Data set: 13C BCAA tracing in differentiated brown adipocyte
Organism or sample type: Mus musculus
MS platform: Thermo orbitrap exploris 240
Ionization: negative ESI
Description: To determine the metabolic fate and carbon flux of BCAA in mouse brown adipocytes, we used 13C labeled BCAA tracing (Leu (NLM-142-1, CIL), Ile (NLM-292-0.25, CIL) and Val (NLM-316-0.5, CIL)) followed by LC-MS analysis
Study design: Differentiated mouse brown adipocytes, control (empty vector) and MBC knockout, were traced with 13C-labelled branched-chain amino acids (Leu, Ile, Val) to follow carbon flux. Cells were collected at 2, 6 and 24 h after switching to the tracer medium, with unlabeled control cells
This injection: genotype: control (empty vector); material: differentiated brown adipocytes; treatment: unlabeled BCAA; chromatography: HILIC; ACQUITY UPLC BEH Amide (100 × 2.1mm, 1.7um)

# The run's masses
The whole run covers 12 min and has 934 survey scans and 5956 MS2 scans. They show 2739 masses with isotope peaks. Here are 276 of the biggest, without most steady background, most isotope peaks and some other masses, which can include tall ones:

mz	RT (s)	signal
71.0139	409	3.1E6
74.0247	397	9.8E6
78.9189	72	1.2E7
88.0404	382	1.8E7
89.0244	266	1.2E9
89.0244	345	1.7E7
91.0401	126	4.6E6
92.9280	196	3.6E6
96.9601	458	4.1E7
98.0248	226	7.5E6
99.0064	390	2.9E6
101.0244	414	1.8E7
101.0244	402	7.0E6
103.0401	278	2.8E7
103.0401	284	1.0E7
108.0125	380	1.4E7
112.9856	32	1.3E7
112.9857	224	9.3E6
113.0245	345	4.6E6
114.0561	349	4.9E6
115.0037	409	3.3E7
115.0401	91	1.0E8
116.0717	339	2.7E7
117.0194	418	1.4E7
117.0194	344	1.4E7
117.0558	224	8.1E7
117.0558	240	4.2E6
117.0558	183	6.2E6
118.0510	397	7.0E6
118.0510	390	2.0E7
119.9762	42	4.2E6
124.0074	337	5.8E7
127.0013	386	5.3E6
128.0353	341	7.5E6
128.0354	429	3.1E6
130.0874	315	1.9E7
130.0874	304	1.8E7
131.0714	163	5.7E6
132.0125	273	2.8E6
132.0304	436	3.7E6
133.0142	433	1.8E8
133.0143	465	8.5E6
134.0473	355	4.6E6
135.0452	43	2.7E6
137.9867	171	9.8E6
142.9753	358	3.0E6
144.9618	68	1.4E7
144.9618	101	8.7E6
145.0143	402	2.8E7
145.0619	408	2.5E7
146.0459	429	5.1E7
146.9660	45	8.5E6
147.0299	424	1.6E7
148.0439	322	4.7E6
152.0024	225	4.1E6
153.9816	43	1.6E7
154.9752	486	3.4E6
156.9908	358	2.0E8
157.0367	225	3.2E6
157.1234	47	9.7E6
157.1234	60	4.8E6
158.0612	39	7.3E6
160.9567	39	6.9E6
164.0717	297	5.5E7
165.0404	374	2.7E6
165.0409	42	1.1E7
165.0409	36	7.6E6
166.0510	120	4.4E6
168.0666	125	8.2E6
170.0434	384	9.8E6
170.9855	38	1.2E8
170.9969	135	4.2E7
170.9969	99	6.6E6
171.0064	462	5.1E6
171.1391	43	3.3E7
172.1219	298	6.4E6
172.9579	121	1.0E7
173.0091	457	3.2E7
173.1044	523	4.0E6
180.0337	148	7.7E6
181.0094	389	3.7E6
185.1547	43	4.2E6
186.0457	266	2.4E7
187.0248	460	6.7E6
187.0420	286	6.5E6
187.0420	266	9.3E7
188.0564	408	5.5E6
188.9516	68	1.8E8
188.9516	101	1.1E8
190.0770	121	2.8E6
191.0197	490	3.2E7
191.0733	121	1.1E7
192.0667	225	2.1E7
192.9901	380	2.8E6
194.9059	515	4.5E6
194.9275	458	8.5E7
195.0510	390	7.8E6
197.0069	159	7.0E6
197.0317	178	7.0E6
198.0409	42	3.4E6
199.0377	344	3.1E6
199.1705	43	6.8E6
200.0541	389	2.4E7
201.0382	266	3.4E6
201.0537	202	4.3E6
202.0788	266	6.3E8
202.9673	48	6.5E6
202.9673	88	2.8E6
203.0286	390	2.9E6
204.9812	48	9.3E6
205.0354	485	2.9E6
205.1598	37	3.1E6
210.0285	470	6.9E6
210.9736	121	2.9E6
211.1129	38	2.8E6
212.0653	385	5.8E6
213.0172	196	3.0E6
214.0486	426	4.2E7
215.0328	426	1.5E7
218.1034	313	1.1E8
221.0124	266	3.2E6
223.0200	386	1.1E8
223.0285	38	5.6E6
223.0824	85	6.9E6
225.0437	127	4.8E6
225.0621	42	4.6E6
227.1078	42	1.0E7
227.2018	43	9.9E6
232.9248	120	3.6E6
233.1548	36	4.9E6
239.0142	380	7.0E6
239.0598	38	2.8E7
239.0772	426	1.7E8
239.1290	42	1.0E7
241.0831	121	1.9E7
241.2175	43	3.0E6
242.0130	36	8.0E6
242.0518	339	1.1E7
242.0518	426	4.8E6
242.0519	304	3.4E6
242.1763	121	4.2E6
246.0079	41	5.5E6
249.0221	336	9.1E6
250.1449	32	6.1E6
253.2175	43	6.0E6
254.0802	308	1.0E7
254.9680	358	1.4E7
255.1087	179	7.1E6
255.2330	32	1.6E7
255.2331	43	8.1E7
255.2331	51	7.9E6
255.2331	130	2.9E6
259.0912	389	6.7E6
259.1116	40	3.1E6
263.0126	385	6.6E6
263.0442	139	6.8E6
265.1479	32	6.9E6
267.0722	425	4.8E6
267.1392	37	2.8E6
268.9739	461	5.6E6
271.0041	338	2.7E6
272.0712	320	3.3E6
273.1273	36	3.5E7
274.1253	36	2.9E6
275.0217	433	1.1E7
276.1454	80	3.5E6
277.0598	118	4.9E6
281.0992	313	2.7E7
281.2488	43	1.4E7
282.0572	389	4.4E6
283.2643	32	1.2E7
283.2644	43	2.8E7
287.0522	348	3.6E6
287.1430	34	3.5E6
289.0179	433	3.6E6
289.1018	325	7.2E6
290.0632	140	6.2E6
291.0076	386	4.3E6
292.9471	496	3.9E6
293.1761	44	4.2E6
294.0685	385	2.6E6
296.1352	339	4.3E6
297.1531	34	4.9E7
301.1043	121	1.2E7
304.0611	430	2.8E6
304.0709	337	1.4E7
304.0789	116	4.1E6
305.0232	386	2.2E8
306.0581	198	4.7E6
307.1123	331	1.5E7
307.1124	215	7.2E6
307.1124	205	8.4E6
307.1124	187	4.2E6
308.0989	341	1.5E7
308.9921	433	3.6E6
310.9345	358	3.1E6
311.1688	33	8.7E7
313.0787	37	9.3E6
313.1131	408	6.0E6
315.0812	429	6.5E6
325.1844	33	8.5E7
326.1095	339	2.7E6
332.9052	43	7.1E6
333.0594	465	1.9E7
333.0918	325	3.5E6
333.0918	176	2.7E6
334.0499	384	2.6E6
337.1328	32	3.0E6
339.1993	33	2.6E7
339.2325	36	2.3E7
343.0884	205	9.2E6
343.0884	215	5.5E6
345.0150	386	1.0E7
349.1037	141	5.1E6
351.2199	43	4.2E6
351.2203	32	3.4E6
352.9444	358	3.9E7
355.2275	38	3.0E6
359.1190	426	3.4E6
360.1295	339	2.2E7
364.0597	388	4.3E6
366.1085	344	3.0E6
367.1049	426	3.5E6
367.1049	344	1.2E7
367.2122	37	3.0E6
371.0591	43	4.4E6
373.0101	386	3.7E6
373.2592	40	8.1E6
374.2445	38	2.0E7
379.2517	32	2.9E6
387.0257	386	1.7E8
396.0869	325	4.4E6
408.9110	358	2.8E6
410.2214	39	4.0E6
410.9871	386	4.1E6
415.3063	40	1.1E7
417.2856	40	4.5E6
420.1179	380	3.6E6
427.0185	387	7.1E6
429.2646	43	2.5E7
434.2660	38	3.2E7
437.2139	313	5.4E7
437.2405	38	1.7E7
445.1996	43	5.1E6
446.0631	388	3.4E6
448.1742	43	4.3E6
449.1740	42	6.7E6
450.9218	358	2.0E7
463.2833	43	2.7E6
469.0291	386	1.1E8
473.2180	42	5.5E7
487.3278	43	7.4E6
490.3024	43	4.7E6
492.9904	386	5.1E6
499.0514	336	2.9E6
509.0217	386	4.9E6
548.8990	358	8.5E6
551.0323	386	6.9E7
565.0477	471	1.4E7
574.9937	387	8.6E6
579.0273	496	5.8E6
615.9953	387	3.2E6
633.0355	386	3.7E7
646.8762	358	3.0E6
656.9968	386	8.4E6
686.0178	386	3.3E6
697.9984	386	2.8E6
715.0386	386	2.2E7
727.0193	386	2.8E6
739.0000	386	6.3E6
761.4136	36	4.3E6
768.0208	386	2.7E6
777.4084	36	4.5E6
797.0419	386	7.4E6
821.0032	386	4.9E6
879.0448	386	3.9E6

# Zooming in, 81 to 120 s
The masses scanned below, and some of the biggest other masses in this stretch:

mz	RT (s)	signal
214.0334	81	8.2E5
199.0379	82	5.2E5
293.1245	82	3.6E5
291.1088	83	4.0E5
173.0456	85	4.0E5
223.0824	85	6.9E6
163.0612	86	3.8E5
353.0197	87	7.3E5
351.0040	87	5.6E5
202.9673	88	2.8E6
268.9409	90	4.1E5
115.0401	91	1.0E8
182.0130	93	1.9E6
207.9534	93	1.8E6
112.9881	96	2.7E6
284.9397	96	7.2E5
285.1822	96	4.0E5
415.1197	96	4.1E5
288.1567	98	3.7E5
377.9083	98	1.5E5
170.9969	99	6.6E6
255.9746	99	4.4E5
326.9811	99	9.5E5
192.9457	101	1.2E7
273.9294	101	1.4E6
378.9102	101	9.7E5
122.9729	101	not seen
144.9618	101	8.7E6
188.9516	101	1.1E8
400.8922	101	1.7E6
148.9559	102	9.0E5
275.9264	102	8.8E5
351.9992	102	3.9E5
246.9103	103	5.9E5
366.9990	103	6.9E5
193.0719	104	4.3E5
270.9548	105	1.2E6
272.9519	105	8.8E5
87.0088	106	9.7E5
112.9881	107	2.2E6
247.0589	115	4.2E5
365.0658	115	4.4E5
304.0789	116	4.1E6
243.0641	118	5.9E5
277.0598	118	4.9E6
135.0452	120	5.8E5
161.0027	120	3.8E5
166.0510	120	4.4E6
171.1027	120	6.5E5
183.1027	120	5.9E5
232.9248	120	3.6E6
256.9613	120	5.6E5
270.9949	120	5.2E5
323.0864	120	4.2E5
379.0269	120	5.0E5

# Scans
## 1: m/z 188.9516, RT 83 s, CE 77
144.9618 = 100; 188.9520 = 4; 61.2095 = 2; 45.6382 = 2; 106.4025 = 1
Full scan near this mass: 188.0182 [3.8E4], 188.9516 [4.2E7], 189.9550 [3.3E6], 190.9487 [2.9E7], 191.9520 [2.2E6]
Ion C7H3Cl2O2-, likely [M-H]- of C7H4Cl2O2; structure open. Likely class: Benzene and substituted derivatives. This scan alone may not settle the call.
Peak formulas, by exact mass: 144.9618 C6H3Cl2-; 188.9520 precursor
Structure candidates for C7H4Cl2O2 [M-H]-, most likely first: 2,4-Dichlorobenzoic acid, O=C(O)c1ccc(Cl)cc1Cl, p=0.37; 3,4-dichlorobenzoic acid, O=C(O)c1ccc(Cl)c(Cl)c1, p=0.13; 2,5-dichlorobenzoic acid, O=C(O)c1cc(Cl)ccc1Cl, p=0.12; none of these, p=0.38

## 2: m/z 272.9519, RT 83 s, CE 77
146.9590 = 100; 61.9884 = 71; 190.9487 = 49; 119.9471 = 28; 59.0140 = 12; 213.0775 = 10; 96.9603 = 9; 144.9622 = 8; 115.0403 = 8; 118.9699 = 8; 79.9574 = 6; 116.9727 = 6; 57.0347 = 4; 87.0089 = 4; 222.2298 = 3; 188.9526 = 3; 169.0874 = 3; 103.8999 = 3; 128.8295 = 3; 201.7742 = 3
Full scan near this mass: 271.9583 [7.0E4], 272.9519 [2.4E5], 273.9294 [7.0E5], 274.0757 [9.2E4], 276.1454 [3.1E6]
Reads as inorganic or metal-containing ion.

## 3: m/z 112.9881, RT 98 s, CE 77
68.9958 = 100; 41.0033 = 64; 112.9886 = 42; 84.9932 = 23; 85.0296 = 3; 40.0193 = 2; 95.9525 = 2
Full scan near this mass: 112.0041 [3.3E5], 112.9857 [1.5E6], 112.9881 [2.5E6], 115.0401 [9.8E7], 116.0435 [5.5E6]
Ion C4HO4-, likely [M-H]- of C4H2O4; structure open.

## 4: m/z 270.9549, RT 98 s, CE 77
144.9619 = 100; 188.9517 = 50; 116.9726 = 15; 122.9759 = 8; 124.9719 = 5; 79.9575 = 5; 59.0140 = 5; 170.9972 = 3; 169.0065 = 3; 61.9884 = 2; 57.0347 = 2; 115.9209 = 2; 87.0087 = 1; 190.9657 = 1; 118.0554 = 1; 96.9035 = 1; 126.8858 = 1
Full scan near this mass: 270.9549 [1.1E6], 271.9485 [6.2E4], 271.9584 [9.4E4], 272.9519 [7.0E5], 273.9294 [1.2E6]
This mass peaks at the same time as that of scan 1, and together they fit one molecule, C7H4Cl2O2, as [M-H]- there and [M-H+CH3COONa]- here. From this scan alone: Reads as inorganic or metal-containing ion.

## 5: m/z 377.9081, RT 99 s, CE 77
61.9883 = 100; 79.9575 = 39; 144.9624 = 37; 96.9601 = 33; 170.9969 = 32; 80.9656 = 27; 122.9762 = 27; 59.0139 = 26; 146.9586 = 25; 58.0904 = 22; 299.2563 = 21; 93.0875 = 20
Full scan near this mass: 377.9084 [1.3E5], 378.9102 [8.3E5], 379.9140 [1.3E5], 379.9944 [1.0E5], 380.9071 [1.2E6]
Reads as inorganic or metal-containing ion.

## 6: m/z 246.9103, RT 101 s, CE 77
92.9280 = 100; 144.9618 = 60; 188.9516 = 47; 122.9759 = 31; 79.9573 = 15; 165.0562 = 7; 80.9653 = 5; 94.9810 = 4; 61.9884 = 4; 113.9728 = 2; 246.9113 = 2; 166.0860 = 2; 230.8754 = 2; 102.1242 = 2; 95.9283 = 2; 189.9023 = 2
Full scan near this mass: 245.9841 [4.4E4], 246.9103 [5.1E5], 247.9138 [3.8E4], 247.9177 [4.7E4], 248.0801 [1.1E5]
Reads as inorganic or metal-containing ion.

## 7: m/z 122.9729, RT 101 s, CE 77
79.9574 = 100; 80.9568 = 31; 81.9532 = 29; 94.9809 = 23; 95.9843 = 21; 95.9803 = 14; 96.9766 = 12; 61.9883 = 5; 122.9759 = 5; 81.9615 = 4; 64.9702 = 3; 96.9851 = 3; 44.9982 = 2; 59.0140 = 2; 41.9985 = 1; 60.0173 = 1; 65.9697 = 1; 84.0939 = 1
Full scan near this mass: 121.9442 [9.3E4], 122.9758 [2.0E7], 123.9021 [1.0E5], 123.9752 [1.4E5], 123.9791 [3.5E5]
Reads as inorganic or metal-containing ion.

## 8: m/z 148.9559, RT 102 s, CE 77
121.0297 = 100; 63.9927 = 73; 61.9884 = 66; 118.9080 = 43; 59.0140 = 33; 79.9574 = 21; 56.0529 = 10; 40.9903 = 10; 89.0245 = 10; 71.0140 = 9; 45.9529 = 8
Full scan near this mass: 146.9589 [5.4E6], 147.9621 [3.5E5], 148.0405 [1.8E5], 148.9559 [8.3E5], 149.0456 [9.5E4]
Not annotated.

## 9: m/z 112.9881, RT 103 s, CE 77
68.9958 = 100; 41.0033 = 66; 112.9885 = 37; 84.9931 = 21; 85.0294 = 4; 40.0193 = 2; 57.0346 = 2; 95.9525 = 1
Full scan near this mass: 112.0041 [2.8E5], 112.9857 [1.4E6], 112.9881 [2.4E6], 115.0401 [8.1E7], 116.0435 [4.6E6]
Ion C4HO4-, likely [M-H]- of C4H2O4; structure open.

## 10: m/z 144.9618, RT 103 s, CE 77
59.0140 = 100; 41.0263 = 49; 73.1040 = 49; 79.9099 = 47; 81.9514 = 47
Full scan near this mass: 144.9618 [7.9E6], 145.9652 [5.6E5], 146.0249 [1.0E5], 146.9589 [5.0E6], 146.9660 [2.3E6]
This mass peaks at the same time as that of scan 1, which has this ion among its fragments, so it may be a piece broken off in the ion source. Going by this scan only: Ion formula C6H3Cl2-; adduct and structure open. Possibly formed in the source. Some main peaks are unassigned, so the spectrum may be mixed.

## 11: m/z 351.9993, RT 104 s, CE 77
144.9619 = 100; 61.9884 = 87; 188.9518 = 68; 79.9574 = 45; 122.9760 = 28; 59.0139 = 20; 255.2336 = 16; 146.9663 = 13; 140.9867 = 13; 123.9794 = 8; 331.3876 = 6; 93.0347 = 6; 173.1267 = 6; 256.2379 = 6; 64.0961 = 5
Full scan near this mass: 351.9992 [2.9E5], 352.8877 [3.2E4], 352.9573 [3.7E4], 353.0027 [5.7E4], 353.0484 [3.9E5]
Reads as inorganic or metal-containing ion.

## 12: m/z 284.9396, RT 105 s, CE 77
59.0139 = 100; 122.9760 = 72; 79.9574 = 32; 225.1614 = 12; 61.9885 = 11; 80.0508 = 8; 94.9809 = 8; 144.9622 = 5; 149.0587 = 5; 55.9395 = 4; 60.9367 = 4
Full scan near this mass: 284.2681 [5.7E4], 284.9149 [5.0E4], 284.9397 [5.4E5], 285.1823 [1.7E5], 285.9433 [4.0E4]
Candidate ion formulas, none certain: C8H7Cl2O5S-, score 0.78. If C8H7Cl2O5S-: assigned ions: 144.9622 C6H3Cl2-, 122.9760 C2H3O4S-, 94.9809 CH3O3S-, 59.0139 C2H3O2-.

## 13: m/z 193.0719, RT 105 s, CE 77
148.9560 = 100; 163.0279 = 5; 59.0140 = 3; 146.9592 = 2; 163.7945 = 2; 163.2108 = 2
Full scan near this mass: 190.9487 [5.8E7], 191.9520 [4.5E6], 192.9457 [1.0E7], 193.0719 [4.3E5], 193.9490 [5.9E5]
Ion formula C7H13O6-; adduct and structure open. This scan alone may not settle the call. Some main peaks are unassigned, so the spectrum may be mixed. The spectrum may be mixed.

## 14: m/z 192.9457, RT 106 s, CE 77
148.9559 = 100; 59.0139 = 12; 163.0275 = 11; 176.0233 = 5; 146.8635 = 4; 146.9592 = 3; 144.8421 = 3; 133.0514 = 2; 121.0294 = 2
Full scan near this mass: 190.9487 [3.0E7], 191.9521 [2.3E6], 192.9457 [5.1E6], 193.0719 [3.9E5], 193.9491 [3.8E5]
Mass differences fit CO2 to 148.9559.

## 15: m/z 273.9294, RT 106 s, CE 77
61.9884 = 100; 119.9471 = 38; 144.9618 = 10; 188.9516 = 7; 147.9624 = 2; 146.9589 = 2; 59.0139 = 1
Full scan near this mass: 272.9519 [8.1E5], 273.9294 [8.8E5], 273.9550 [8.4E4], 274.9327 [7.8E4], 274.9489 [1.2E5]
Reads as inorganic or metal-containing ion.

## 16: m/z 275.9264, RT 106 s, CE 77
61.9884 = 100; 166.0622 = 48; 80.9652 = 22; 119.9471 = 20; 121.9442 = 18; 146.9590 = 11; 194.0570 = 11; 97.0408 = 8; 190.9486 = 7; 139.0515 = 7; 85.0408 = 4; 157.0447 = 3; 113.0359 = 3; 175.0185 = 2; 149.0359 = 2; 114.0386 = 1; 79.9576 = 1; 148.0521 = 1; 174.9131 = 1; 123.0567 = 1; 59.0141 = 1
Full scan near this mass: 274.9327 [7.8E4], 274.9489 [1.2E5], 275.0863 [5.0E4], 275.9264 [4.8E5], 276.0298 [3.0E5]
Not annotated.

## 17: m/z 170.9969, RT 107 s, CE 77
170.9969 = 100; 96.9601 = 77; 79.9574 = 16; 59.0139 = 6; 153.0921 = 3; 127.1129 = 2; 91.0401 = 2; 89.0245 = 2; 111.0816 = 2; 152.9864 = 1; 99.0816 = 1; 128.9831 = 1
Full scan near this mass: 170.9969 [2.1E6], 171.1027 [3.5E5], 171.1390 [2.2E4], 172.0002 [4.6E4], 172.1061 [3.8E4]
Ion formula C3H7O6S-; adduct and structure open. Likely class: Organic sulfuric acids and derivatives.
Peak formulas, by exact mass: 59.0139 C2H3O2-; 96.9601 HO4S-; 170.9969 precursor

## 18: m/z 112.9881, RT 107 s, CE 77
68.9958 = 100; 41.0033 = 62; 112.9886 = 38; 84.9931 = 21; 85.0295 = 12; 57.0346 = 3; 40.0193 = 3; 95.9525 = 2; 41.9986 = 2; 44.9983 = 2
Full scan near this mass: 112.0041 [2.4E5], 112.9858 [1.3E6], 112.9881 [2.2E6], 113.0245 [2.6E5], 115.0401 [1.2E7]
Ion C4HO4-, likely [M-H]- of C4H2O4; structure open.

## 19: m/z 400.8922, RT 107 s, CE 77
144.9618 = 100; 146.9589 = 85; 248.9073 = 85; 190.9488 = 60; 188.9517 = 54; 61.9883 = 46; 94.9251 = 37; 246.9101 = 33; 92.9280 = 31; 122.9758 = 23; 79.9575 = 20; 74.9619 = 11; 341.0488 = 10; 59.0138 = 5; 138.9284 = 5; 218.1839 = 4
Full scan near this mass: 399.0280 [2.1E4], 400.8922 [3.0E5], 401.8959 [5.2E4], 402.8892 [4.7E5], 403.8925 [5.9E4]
This mass peaks at the same time as that of scan 1, and the two masses fit one molecule, C7H4Cl2O2, as [M-H]- there and [2M+Na-2H]- here. Without that clue: Reads as inorganic or metal-containing ion.

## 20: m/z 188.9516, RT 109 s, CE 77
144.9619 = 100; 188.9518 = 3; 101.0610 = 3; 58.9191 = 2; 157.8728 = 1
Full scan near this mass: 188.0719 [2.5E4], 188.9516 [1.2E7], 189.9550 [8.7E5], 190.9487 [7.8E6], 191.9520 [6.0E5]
Ion C7H3Cl2O2-, likely [M-H]- of C7H4Cl2O2; structure open.
Peak formulas, by exact mass: 144.9619 C6H3Cl2-; 188.9518 precursor
Structure candidates for C7H4Cl2O2 [M-H]-, most likely first: 2,4-Dichlorobenzoic acid, O=C(O)c1ccc(Cl)cc1Cl, p=0.41; 3,4-dichlorobenzoic acid, O=C(O)c1ccc(Cl)c(Cl)c1, p=0.13; 2,5-dichlorobenzoic acid, O=C(O)c1cc(Cl)ccc1Cl, p=0.12; none of these, p=0.34

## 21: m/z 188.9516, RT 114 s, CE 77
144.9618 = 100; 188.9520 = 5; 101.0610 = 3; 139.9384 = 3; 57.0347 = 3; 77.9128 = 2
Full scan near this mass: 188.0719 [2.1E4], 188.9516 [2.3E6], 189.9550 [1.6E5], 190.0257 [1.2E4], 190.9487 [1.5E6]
Ion C7H3Cl2O2-, likely [M-H]- of C7H4Cl2O2; structure open.
Peak formulas, by exact mass: 144.9618 C6H3Cl2-; 188.9520 precursor
Structure candidates for C7H4Cl2O2 [M-H]-, most likely first: 2,4-Dichlorobenzoic acid, O=C(O)c1ccc(Cl)cc1Cl, p=0.41; 3,4-dichlorobenzoic acid, O=C(O)c1ccc(Cl)c(Cl)c1, p=0.15; 2,5-dichlorobenzoic acid, O=C(O)c1cc(Cl)ccc1Cl, p=0.14; none of these, p=0.30

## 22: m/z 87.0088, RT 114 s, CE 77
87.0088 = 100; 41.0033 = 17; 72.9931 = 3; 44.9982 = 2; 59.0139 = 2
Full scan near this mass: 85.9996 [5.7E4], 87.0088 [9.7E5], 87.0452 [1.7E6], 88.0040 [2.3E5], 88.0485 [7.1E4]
Ion formula C3H3O3-; adduct and structure open.
Peak formulas, by exact mass: 41.0033 C2HO-; 44.9982 CHO2-; 59.0139 C2H3O2-; 72.9931 C2HO3-; 87.0088 precursor

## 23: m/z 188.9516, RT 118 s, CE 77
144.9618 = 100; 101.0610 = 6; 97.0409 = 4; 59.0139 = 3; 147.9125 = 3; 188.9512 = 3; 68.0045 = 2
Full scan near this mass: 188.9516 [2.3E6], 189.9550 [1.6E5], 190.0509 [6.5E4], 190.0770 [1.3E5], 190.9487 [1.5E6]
Ion C7H3Cl2O2-, likely [M-H]- of C7H4Cl2O2; structure open.
Peak formulas, by exact mass: 144.9618 C6H3Cl2-; 188.9512 precursor
Structure candidates for C7H4Cl2O2 [M-H]-, most likely first: 2,4-Dichlorobenzoic acid, O=C(O)c1ccc(Cl)cc1Cl, p=0.21; 2,5-dichlorobenzoic acid, O=C(O)c1cc(Cl)ccc1Cl, p=0.06; 3,4-dichlorobenzoic acid, O=C(O)c1ccc(Cl)c(Cl)c1, p=0.05; 2,6-dichlorobenzoic acid, O=C(O)c1c(Cl)cccc1Cl, p=0.04; none of these, p=0.64

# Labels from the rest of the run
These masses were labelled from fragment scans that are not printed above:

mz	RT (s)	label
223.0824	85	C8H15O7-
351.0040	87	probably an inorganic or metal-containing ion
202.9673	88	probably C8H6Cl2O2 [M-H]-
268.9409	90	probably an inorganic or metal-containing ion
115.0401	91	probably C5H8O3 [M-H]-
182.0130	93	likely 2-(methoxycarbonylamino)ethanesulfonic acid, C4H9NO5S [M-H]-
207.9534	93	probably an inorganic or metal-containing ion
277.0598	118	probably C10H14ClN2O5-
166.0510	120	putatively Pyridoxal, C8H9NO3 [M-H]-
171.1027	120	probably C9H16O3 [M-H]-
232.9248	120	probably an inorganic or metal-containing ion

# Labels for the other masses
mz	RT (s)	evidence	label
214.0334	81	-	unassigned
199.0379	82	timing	probably [M+Cl]- of the molecule that gives 223.0824 (C6H12O5)
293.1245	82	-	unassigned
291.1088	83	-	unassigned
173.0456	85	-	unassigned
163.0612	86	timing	probably [M-H]- of the molecule that gives 223.0824 (C6H12O5)
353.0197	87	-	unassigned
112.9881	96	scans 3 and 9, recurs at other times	probably C4H2O4 [M-H]- (perhaps background, or a peak's tail)
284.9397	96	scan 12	unassigned
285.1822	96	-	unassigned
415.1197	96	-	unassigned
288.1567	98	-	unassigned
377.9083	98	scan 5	probably an inorganic or metal-containing ion
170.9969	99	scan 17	C3H7O6S-
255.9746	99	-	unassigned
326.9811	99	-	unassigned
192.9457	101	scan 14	unassigned
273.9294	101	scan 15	probably an inorganic or metal-containing ion
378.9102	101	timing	probably [2M-H]- of the molecule that gives 188.9516 (C7H4Cl2O2)
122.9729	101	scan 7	probably an inorganic or metal-containing ion (not in the survey scan, so doubtful)
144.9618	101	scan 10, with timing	C6H3Cl2-, probably an in-source fragment of the molecule that gives 188.9516 (C7H4Cl2O2)
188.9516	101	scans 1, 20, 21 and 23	probably C7H4Cl2O2 [M-H]-
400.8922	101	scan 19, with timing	probably [2M+Na-2H]- of the molecule that gives 188.9516 (C7H4Cl2O2)
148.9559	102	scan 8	unassigned
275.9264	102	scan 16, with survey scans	probably an isotope peak of 273.9294
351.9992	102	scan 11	probably an inorganic or metal-containing ion
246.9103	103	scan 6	probably an inorganic or metal-containing ion
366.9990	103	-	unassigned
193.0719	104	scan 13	probably C7H13O6- (the spectrum may be mixed)
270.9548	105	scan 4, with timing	probably [M-H+CH3COONa]- of the molecule that gives 188.9516 (C7H4Cl2O2)
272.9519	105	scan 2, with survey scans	probably an isotope peak of 270.9548
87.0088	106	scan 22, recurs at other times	C3H3O3- (perhaps background, or a peak's tail)
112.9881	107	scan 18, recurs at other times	probably C4H2O4 [M-H]- (perhaps background, or a peak's tail)
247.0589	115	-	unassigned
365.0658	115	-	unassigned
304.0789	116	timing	probably [M+NO3]- of the molecule that gives 277.0598 (C10H14N2O5)
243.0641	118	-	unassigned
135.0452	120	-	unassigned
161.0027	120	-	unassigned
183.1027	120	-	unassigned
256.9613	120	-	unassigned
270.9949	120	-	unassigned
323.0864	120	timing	probably [M-H+CH3COONa]- of the molecule that gives 277.0598 (C10H14N2O5)
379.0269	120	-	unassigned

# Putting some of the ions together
- At 85 s, 3 masses probably come from one molecule, C6H12O5: 223.0824 [M+CH3COO]-, 163.0612 [M-H]- and 199.0379 [M+Cl]-.
- At 101 s, 5 masses probably come from one molecule, C7H4Cl2O2: 188.9516 [M-H]-, 270.9548 [M-H+CH3COONa]-, 378.9102 [2M-H]-, 400.8922 [2M+Na-2H]- and 144.9618 fragment.
- At 118 s, 3 masses probably come from one molecule, C10H14N2O5: 277.0598 [M+Cl]-, 304.0789 [M+NO3]- and 323.0864 [M-H+CH3COONa]-.